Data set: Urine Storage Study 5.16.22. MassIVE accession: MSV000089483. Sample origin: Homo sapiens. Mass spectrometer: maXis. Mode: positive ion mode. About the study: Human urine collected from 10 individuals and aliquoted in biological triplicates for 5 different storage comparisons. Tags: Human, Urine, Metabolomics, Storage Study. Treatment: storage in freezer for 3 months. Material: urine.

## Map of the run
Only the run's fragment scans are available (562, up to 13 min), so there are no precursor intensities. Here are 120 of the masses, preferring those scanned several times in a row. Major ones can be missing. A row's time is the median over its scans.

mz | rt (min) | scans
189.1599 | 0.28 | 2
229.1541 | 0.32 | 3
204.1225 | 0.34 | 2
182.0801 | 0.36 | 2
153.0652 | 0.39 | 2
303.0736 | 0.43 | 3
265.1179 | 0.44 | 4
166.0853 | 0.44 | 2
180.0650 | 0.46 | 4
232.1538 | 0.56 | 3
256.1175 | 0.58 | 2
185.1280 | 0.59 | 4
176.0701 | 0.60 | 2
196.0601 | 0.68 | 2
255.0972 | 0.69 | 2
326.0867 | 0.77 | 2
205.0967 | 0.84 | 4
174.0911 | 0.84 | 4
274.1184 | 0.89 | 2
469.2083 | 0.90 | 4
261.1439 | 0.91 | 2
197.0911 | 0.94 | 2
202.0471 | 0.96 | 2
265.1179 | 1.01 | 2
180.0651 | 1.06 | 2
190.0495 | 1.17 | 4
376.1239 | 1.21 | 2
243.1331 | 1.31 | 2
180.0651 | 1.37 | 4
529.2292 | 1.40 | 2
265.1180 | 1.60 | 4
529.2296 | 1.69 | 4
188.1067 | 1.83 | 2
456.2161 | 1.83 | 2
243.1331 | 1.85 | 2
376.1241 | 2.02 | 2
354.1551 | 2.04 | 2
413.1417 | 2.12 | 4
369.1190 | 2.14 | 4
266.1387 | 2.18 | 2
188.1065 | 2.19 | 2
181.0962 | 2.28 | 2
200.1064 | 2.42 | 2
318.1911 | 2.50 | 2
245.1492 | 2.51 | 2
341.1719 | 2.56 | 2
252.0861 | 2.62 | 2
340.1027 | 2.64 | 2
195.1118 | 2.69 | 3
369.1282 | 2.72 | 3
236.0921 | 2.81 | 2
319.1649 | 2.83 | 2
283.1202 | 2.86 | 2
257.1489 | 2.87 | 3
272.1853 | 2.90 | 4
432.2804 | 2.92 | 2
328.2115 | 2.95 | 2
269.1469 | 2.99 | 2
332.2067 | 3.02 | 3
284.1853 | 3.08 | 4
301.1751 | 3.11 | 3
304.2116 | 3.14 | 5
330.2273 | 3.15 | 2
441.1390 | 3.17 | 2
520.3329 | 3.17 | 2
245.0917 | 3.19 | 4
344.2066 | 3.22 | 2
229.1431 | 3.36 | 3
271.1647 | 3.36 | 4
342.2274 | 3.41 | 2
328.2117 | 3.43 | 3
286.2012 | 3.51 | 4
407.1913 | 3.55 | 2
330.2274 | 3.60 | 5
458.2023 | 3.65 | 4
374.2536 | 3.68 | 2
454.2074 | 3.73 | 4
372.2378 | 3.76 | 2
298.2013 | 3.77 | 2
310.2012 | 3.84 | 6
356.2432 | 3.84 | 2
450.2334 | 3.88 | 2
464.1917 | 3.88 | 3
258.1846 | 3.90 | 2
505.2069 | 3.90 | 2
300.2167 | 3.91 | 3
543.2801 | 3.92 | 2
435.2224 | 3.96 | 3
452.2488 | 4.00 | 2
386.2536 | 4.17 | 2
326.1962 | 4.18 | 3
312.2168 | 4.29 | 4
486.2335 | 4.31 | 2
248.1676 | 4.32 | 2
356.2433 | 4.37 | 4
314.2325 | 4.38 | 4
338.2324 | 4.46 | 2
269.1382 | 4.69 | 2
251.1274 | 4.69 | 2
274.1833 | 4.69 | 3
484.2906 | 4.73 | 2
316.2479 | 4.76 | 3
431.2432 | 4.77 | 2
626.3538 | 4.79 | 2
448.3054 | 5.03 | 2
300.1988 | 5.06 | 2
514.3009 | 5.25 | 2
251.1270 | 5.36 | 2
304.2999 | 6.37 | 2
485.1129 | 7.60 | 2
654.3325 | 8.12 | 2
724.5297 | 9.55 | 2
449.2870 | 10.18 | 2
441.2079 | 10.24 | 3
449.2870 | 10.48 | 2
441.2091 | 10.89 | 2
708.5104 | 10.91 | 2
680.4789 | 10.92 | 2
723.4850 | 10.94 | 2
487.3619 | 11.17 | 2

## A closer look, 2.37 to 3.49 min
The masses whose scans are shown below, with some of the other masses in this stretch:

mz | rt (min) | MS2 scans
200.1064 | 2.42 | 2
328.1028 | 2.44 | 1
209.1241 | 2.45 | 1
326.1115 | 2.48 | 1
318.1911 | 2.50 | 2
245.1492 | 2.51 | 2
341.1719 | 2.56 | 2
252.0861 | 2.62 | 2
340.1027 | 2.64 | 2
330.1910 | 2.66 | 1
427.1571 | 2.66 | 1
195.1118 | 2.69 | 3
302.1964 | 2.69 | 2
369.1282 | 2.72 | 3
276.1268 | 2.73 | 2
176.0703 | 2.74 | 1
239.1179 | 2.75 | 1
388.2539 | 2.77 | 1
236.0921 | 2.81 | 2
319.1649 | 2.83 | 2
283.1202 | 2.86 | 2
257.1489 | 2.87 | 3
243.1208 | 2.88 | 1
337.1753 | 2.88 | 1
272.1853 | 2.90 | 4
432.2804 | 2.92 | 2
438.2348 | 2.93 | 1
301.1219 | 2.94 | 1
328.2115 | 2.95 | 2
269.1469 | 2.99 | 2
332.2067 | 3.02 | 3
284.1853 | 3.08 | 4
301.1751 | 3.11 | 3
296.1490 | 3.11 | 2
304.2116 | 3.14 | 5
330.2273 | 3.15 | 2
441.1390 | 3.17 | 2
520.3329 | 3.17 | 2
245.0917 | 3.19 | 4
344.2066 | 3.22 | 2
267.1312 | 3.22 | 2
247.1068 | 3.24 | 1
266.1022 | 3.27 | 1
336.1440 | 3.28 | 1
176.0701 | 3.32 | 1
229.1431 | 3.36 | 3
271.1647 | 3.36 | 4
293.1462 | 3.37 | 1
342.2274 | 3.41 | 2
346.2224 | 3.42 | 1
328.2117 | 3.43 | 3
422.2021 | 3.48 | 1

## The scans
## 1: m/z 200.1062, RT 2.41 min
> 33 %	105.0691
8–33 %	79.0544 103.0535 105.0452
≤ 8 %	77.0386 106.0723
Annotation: Ion formula C13H14NO+; adduct and structure open.
Annotated peaks:
  105.0691 C8H9+ loss of C5H5NO
  103.0535 C8H7+ loss of C5H7NO
  79.0544 C6H7+ loss of C7H7NO
  77.0386 C6H5+ loss of C7H9NO

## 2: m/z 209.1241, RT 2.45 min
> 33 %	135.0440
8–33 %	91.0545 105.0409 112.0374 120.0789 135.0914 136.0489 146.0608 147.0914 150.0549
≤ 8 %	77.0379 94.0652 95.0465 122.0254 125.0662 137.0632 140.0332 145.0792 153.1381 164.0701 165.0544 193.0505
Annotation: By mass alone: 153.1381 C9H17N2+. No formula scored well. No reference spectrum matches.

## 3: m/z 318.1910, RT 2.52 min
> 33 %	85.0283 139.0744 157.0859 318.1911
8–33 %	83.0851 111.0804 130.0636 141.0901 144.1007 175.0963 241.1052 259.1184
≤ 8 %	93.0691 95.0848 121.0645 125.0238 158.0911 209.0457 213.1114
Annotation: acylcarnitine; CAR 8:1;O2; C15H27NO6; [M+H]+.
Annotated peaks:
  318.1911 C15H28NO6+ precursor
  259.1184 C12H19O6+ loss of C3H9N
  241.1052 C12H17O5+
  213.1114 C11H17O4+ loss of C4H11NO2
  175.0963 C8H15O4+ loss of C7H13NO2
  157.0859 C8H13O3+ loss of C7H15NO3
  144.1007 C7H14NO2+ loss of C8H14O4
  141.0901 C8H13O2+ loss of C7H15NO4
  139.0744 C8H11O2+ loss of C7H17NO4
  125.0238 C6H5O3+
  121.0645 C8H9O+
  111.0804 C7H11O+
  95.0848 C7H11+
  93.0691 C7H9+
  85.0283 C4H5O2+
  83.0851 C6H11+

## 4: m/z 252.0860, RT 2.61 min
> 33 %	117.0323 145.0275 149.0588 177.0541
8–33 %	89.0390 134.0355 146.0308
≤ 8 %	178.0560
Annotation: Ion formula C12H14NO5+; adduct and structure open.
Annotated peaks:
  177.0541 C10H9O3+ loss of C2H5NO2
  149.0588 C9H9O2+ loss of C3H5NO3
  145.0275 C9H5O2+ loss of C3H9NO3
  117.0323 C8H5O+ loss of C4H9NO4
  89.0390 C7H5+ loss of C5H9NO5

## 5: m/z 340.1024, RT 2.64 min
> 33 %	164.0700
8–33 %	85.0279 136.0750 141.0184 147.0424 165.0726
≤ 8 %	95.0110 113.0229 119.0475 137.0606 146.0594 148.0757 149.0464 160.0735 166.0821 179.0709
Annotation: Ion C15H18NO8+, likely [M+H]+ of C15H17NO8; structure open. Class: Organooxygen compounds.
Annotated peaks:
  164.0700 C9H10NO2+ loss of C6H8O6
  148.0757 C9H10NO+ loss of C6H8O7
  146.0594 C9H8NO+ loss of C6H10O7
  141.0184 C6H5O4+ loss of C9H13NO4
  136.0750 C8H10NO+
  113.0229 C5H5O3+
  85.0279 C4H5O2+

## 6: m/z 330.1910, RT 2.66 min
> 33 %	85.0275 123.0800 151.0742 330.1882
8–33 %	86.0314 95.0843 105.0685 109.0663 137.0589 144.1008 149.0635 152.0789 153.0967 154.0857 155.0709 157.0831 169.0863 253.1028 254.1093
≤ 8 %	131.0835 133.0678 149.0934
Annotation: Level 3: CAR 9:2;O2 | C16H27NO6 | [M+H]+.
Annotated peaks:
  169.0863 C9H13O3+ loss of C7H15NO3
  154.0857 C8H12NO2+ loss of C8H16O4
  151.0742 C9H11O2+ loss of C7H17NO4
  144.1008 C7H14NO2+ loss of C9H14O4
  137.0589 C8H9O2+ loss of C8H19NO4
  123.0800 C8H11O+
  95.0843 C7H11+
  85.0275 C4H5O2+

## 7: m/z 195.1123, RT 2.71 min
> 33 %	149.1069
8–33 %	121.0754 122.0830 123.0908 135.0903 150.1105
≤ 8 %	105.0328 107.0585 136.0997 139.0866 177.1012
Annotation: Ion formula C10H15N2O2+; adduct and structure open. Class: Diazines.
Annotated peaks:
  177.1012 C10H13N2O+ loss of H2O
  149.1069 C9H13N2+ loss of CH2O2
  139.0866 C7H11N2O+ loss of C3H4O
  135.0903 C8H11N2+ loss of C2H4O2
  123.0908 C7H11N2+ loss of C3H4O2
  122.0830 C7H10N2+•
  121.0754 C7H9N2+ loss of C3H6O2
  105.0328 C7H5O+ loss of C3H10N2O

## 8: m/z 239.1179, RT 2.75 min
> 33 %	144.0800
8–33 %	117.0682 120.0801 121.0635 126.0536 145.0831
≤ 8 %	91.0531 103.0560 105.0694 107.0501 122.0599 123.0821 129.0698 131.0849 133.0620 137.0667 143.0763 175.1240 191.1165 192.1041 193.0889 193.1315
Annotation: Tentative composition C15H15N2O+.
Annotated peaks:
  144.0800 C10H10N+ loss of C5H5NO
  131.0849 C10H11+ loss of C5H4N2O
  129.0698 C10H9+ loss of C5H6N2O
  122.0599 C7H8NO+ loss of C8H7N
  121.0635 C8H9O+ loss of C7H6N2
  120.0801 C8H10N+ loss of C7H5NO
  105.0694 C8H9+ loss of C7H6N2O
  91.0531 C7H7+ loss of C8H8N2O

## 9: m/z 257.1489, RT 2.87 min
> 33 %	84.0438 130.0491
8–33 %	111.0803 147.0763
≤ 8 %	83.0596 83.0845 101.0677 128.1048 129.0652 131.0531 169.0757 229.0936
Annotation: Ion C12H21N2O4+, likely [M+H]+ of C12H20N2O4; structure open.
Annotated peaks:
  169.0757 C11H9N2+
  147.0763 C5H11N2O3+ loss of C7H10O
  130.0491 C5H8NO3+ loss of C7H13NO
  129.0652 C5H9N2O2+ loss of C7H12O2
  111.0803 C7H11O+ loss of C5H10N2O3
  84.0438 C4H6NO+ loss of C8H15NO3
  83.0845 C6H11+ loss of C6H10N2O4
  83.0596 C4H7N2+ loss of C8H14O4
Candidates for C12H20N2O4 [M+H]+, with the chance of each:
  N(2)-[(2E)-3-methylhex-2-enoyl]-glutamine, CCCC(C)=CC(=O)NC(CCC(N)=O)C(=O)O 0.15
  5-amino-2-(hept-2-enoylamino)-5-oxopentanoic acid, CCCCC=CC(=O)NC(CCC(N)=O)C(=O)O (in silico) 0.14
  none of these 0.71

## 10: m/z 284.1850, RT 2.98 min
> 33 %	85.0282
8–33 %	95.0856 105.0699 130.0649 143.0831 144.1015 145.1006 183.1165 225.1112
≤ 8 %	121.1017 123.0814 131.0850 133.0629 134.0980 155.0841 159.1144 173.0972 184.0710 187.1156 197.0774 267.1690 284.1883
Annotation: Fragments are those of a acylcarnitine. Mass fits CAR 8:2, C15H25NO4, as [M+H]+. Double-bond position and branching are not determined.
Annotated peaks:
  225.1112 C12H17O4+ loss of C3H9N
  183.1165 C14H15+
  155.0841 C12H11+
  145.1006 C11H13+
  144.1015 C7H14NO2+ loss of C8H12O2
  131.0850 C10H11+
  130.0649 C9H8N+
  121.1017 C9H13+ loss of C6H13NO4
  105.0699 C8H9+ loss of C7H17NO4
  95.0856 C7H11+ loss of C8H15NO4
  85.0282 C4H5O2+ loss of C11H21NO2

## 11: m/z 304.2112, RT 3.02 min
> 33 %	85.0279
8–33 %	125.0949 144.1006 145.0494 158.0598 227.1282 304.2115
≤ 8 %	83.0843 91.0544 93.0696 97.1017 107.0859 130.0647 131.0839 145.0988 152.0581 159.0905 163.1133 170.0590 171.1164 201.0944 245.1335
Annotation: Fragments are those of a acylcarnitine. Mass fits CAR 8:0;O, C15H29NO5, as [M+H]+.
Annotated peaks:
  304.2115 C15H30NO5+ precursor
  227.1282 C12H19O4+
  171.1164 C13H15+
  145.0494 C6H9O4+ loss of C9H21NO
  144.1006 C7H14NO2+ loss of C8H16O3
  130.0647 C9H8N+
  125.0949 C8H13O+ loss of C7H17NO4
  107.0859 C8H11+
  97.1017 C7H13+
  93.0696 C7H9+
  91.0544 C7H7+
  85.0279 C4H5O2+
  83.0843 C6H11+

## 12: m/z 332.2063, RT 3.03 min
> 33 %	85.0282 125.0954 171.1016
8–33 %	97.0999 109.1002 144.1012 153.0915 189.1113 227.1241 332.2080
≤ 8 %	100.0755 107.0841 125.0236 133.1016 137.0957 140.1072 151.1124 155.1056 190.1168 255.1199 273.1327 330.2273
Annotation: acylcarnitine; CAR 9:1;O2; C16H29NO6; [M+H]+.
Annotated peaks:
  332.2080 C16H30NO6+ precursor
  273.1327 C13H21O6+ loss of C3H9N
  189.1113 C9H17O4+ loss of C7H13NO2
  171.1016 C9H15O3+ loss of C7H15NO3
  155.1056 C9H15O2+ loss of C7H15NO4
  153.0915 C9H13O2+ loss of C7H17NO4
  144.1012 C7H14NO2+ loss of C9H16O4
  140.1072 C8H14NO+ loss of C8H16O5
  137.0957 C9H13O+ loss of C7H17NO5
  133.1016 C10H13+
  125.0954 C8H13O+
  125.0236 C6H5O3+
  109.1002 C8H13+
  100.0755 C5H10NO+
  97.0999 C7H13+
  85.0282 C4H5O2+

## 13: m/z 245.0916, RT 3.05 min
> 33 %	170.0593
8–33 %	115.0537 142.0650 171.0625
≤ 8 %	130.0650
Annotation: Ion C13H13N2O3+, likely [M+H]+ of C13H12N2O3; structure open.
Annotated peaks:
  170.0593 C11H8NO+ loss of C2H5NO2
  142.0650 C10H8N+ loss of C3H5NO3
  130.0650 C9H8N+ loss of C4H5NO3
  115.0537 C9H7+ loss of C4H6N2O3

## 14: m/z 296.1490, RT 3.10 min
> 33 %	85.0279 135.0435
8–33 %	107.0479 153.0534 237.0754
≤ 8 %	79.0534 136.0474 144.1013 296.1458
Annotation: Ion formula C15H22NO5+; adduct and structure open.
Annotated peaks:
  296.1458 C15H22NO5+ precursor
  237.0754 C12H13O5+ loss of C3H9N
  153.0534 C8H9O3+ loss of C7H13NO2
  144.1013 C7H14NO2+ loss of C8H8O3
  135.0435 C8H7O2+ loss of C7H15NO3
  107.0479 C7H7O+ loss of C8H15NO4
  85.0279 C4H5O2+
  79.0534 C6H7+

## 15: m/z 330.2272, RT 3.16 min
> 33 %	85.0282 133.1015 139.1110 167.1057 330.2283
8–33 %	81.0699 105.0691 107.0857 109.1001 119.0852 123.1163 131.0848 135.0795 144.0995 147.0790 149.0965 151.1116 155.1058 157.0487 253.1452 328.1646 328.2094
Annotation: Ion formula C17H32NO5+; adduct and structure open.
Annotated peaks:
  330.2283 C17H32NO5+ precursor
  167.1057 C10H15O2+ loss of C7H17NO3
  157.0487 C7H9O4+ loss of C10H23NO
  155.1058 C9H15O2+ loss of C8H17NO3
  151.1116 C10H15O+ loss of C7H17NO4
  149.0965 C10H13O+
  147.0790 C10H11O+
  139.1110 C9H15O+ loss of C8H17NO4
  135.0795 C9H11O+
  133.1015 C10H13+
  131.0848 C10H11+
  123.1163 C9H15+
  119.0852 C9H11+
  109.1001 C8H13+
  107.0857 C8H11+
  105.0691 C8H9+
  85.0282 C4H5O2+
  81.0699 C6H9+

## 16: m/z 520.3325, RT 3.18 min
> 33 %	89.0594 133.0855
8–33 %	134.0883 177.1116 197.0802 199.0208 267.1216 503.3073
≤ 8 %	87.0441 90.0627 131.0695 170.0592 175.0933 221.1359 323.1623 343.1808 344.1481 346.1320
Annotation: Tentative: undecaethylene glycol (C22H46O12, [M+NH4]+), C(COCCOCCOCCOCCOCCO)OCCOCCOCCOCCOCCO, or a close isomer.
Annotated peaks:
  503.3073 C22H47O12+ loss of NH3
  177.1116 C8H17O4+
  133.0855 C6H13O3+
  131.0695 C6H11O3+
  89.0594 C4H9O2+
  87.0441 C4H7O2+

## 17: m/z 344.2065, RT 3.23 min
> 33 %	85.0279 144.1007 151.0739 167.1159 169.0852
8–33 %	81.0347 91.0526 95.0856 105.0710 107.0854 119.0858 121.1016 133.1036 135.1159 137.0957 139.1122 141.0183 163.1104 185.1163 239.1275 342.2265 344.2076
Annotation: Level 3: CAR 10:2;O2 | C17H29NO6 | [M+H]+.
Annotated peaks:
  344.2076 C17H30NO6+ precursor
  239.1275 C13H19O4+ loss of C4H11NO2
  185.1163 C10H17O3+ loss of C7H13NO3
  169.0852 C9H13O3+ loss of C8H17NO3
  163.1104 C11H15O+ loss of C6H15NO5
  151.0739 C9H11O2+ loss of C8H19NO4
  144.1007 C7H14NO2+
  141.0183 C6H5O4+
  139.1122 C9H15O+
  137.0957 C9H13O+
  135.1159 C10H15+
  121.1016 C9H13+
  119.0858 C9H11+
  107.0854 C8H11+
  95.0856 C7H11+
  85.0279 C4H5O2+

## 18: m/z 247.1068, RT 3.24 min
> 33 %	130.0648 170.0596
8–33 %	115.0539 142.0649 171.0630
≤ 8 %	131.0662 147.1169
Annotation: Ion formula C13H15N2O3+; adduct and structure open.
Annotated peaks:
  170.0596 C11H8NO+ loss of C2H7NO2
  147.1169 C11H15+ loss of C2N2O3
  142.0649 C10H8N+ loss of C3H7NO3
  130.0648 C9H8N+ loss of C4H7NO3
  115.0539 C9H7+ loss of C4H8N2O3

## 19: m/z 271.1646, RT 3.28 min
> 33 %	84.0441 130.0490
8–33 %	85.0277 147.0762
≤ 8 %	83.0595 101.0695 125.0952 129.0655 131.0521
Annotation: Ion C13H23N2O4+, likely [M+H]+ of C13H22N2O4; structure open.
Annotated peaks:
  147.0762 C5H11N2O3+ loss of C8H12O
  130.0490 C5H8NO3+ loss of C8H15NO
  129.0655 C5H9N2O2+ loss of C8H14O2
  125.0952 C8H13O+ loss of C5H10N2O3
  85.0277 C4H5O2+ loss of C9H18N2O2
  84.0441 C4H6NO+ loss of C9H17NO3
  83.0595 C4H7N2+ loss of C9H16O4

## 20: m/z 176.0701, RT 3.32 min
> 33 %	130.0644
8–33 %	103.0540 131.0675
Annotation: Ion C10H10NO2+, likely [M+H]+ of C10H9NO2; structure open. Class: Indoles and derivatives.
Annotated peaks:
  130.0644 C9H8N+ loss of CH2O2
  103.0540 C8H7+ loss of C2H3NO2
Candidates for C10H9NO2 [M+H]+, with the chance of each:
  Indole-3-acetic acid, O=C(O)Cc1c[nH]c2ccccc12 0.38
  none of these 0.62

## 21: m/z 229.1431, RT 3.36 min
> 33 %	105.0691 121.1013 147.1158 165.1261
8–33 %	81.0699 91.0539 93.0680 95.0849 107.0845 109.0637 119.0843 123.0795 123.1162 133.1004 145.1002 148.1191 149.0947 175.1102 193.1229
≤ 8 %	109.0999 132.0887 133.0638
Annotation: [M+H]+ of C12H20O4. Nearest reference: FA 12:2;O2; the fit is partial.
Annotated peaks:
  175.1102 C12H15O+ loss of 3 H2O
  165.1261 C11H17O+ loss of CH2O2 + H2O
  147.1158 C11H15+
  133.1004 C10H13+
  123.1162 C9H15+ loss of C3H6O4
  123.0795 C8H11O+ loss of C4H10O3
  121.1013 C9H13+ loss of C3H8O4
  119.0843 C9H11+
  109.0999 C8H13+ loss of C4H8O4
  109.0637 C7H9O+ loss of C5H12O3
  107.0845 C8H11+ loss of C4H10O4
  105.0691 C8H9+
  95.0849 C7H11+ loss of C5H10O4
  91.0539 C7H7+
  81.0699 C6H9+ loss of C6H12O4

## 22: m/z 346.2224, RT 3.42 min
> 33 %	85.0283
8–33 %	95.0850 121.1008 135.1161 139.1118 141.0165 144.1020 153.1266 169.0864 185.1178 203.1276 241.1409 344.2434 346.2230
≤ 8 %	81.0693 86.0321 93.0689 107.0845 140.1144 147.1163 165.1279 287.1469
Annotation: Lipid: CAR 10:1;O2 (C17H31NO6, [M+H]+).
Annotated peaks:
  346.2230 C17H32NO6+ precursor
  287.1469 C14H23O6+ loss of C3H9N
  203.1276 C10H19O4+ loss of C7H13NO2
  185.1178 C10H17O3+ loss of C7H15NO3
  169.0864 C9H13O3+ loss of C8H19NO3
  165.1279 C11H17O+ loss of C6H15NO5
  153.1266 C10H17O+ loss of C7H15NO5
  147.1163 C11H15+
  144.1020 C7H14NO2+
  139.1118 C9H15O+
  135.1161 C10H15+
  121.1008 C9H13+
  107.0845 C8H11+
  95.0850 C7H11+
  93.0689 C7H9+
  85.0283 C4H5O2+
  81.0693 C6H9+

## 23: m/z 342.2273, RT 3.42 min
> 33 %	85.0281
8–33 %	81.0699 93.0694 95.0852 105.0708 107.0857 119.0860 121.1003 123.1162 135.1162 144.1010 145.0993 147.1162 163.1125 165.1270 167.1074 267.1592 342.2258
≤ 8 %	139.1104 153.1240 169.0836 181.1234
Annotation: acylcarnitine; CAR 11:2;O; C18H31NO5; [M+H]+.
Annotated peaks:
  342.2258 C18H32NO5+ precursor
  267.1592 C15H23O4+ loss of C3H9NO
  165.1270 C11H17O+ loss of C7H15NO4
  147.1162 C11H15+ loss of C7H17NO5
  144.1010 C7H14NO2+ loss of C11H18O3
  139.1104 C9H15O+
  135.1162 C10H15+
  123.1162 C9H15+
  121.1003 C9H13+
  119.0860 C9H11+
  107.0857 C8H11+
  95.0852 C7H11+
  93.0694 C7H9+
  85.0281 C4H5O2+
  81.0699 C6H9+

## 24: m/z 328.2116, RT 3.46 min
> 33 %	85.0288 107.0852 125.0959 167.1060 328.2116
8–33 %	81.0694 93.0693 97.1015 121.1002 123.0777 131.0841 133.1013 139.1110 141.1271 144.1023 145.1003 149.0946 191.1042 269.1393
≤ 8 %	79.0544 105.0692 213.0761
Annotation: [M+H]+ of CAR 10:2;O, C17H29NO5 (rule-based lipid annotation).
Annotated peaks:
  328.2116 C17H30NO5+ precursor
  213.0761 C10H13O5+ loss of C7H17N
  167.1060 C10H15O2+ loss of C7H15NO3
  149.0946 C10H13O+ loss of C7H17NO4
  145.1003 C11H13+
  144.1023 C7H14NO2+ loss of C10H16O3
  141.1271 C9H17O+ loss of C8H13NO4
  139.1110 C9H15O+ loss of C8H15NO4
  133.1013 C10H13+ loss of C7H17NO5
  131.0841 C10H11+
  125.0959 C8H13O+
  121.1002 C9H13+
  107.0852 C8H11+
  105.0692 C8H9+
  97.1015 C7H13+
  93.0693 C7H9+
  85.0288 C4H5O2+
  81.0694 C6H9+
  79.0544 C6H7+

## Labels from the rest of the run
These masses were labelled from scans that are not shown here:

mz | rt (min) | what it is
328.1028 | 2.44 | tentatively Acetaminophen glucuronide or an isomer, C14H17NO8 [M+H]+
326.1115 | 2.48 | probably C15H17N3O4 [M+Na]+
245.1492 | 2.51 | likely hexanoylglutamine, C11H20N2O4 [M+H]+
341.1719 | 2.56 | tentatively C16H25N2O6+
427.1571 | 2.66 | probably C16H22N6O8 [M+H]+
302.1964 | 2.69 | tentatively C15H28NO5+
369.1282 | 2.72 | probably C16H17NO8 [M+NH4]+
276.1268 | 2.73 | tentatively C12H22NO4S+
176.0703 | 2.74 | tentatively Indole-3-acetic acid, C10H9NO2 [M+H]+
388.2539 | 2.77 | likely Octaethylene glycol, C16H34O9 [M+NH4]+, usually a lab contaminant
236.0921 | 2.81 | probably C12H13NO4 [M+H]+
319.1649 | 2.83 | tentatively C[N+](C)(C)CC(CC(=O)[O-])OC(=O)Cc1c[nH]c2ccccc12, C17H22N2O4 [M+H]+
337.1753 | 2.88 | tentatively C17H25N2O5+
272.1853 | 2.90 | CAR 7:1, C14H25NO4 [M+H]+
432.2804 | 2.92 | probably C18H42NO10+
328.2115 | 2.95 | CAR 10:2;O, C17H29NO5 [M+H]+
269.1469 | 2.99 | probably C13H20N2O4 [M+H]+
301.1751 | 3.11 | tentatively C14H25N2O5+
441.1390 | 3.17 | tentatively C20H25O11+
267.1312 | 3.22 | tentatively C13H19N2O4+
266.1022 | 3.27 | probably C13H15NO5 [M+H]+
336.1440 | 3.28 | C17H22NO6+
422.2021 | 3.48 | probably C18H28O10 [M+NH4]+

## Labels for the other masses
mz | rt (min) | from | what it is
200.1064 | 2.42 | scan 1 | C13H14NO+
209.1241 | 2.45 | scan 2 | no label
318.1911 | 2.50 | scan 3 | CAR 8:1;O2, C15H27NO6 [M+H]+
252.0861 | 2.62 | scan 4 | C12H14NO5+
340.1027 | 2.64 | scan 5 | probably C15H17NO8 [M+H]+
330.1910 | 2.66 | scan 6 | CAR 9:2;O2, C16H27NO6 [M+H]+
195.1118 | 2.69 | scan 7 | C10H15N2O2+
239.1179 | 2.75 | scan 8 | tentatively C15H15N2O+
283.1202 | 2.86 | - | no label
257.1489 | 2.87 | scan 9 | probably C12H20N2O4 [M+H]+
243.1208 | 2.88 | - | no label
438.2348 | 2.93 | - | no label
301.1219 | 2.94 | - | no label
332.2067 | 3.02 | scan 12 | CAR 9:1;O2, C16H29NO6 [M+H]+
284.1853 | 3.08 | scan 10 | CAR 8:2, C15H25NO4 [M+H]+
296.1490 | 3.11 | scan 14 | C15H22NO5+
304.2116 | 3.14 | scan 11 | CAR 8:0;O, C15H29NO5 [M+H]+
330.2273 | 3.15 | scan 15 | C17H32NO5+
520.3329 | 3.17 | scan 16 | tentatively undecaethylene glycol or an isomer, C22H46O12 [M+NH4]+, usually a lab contaminant
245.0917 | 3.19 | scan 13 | probably C13H12N2O3 [M+H]+
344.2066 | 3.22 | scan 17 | CAR 10:2;O2, C17H29NO6 [M+H]+
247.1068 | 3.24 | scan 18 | C13H15N2O3+
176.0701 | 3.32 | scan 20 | probably C10H9NO2 [M+H]+
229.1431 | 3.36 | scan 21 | tentatively FA 12:2;O2 or an isomer, C12H20O4 [M+H]+
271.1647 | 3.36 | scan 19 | probably C13H22N2O4 [M+H]+
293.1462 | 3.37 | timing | probably [M+Na]+ of the molecule that gives 271.1647 (C13H22N2O4)
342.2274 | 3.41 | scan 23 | CAR 11:2;O, C18H31NO5 [M+H]+
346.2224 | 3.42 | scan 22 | CAR 10:1;O2, C17H31NO6 [M+H]+
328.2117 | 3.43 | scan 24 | CAR 10:2;O, C17H29NO5 [M+H]+

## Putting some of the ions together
- At 3.36 min, 2 masses probably come from one molecule, C13H22N2O4: 271.1647 [M+H]+ and 293.1462 [M+Na]+.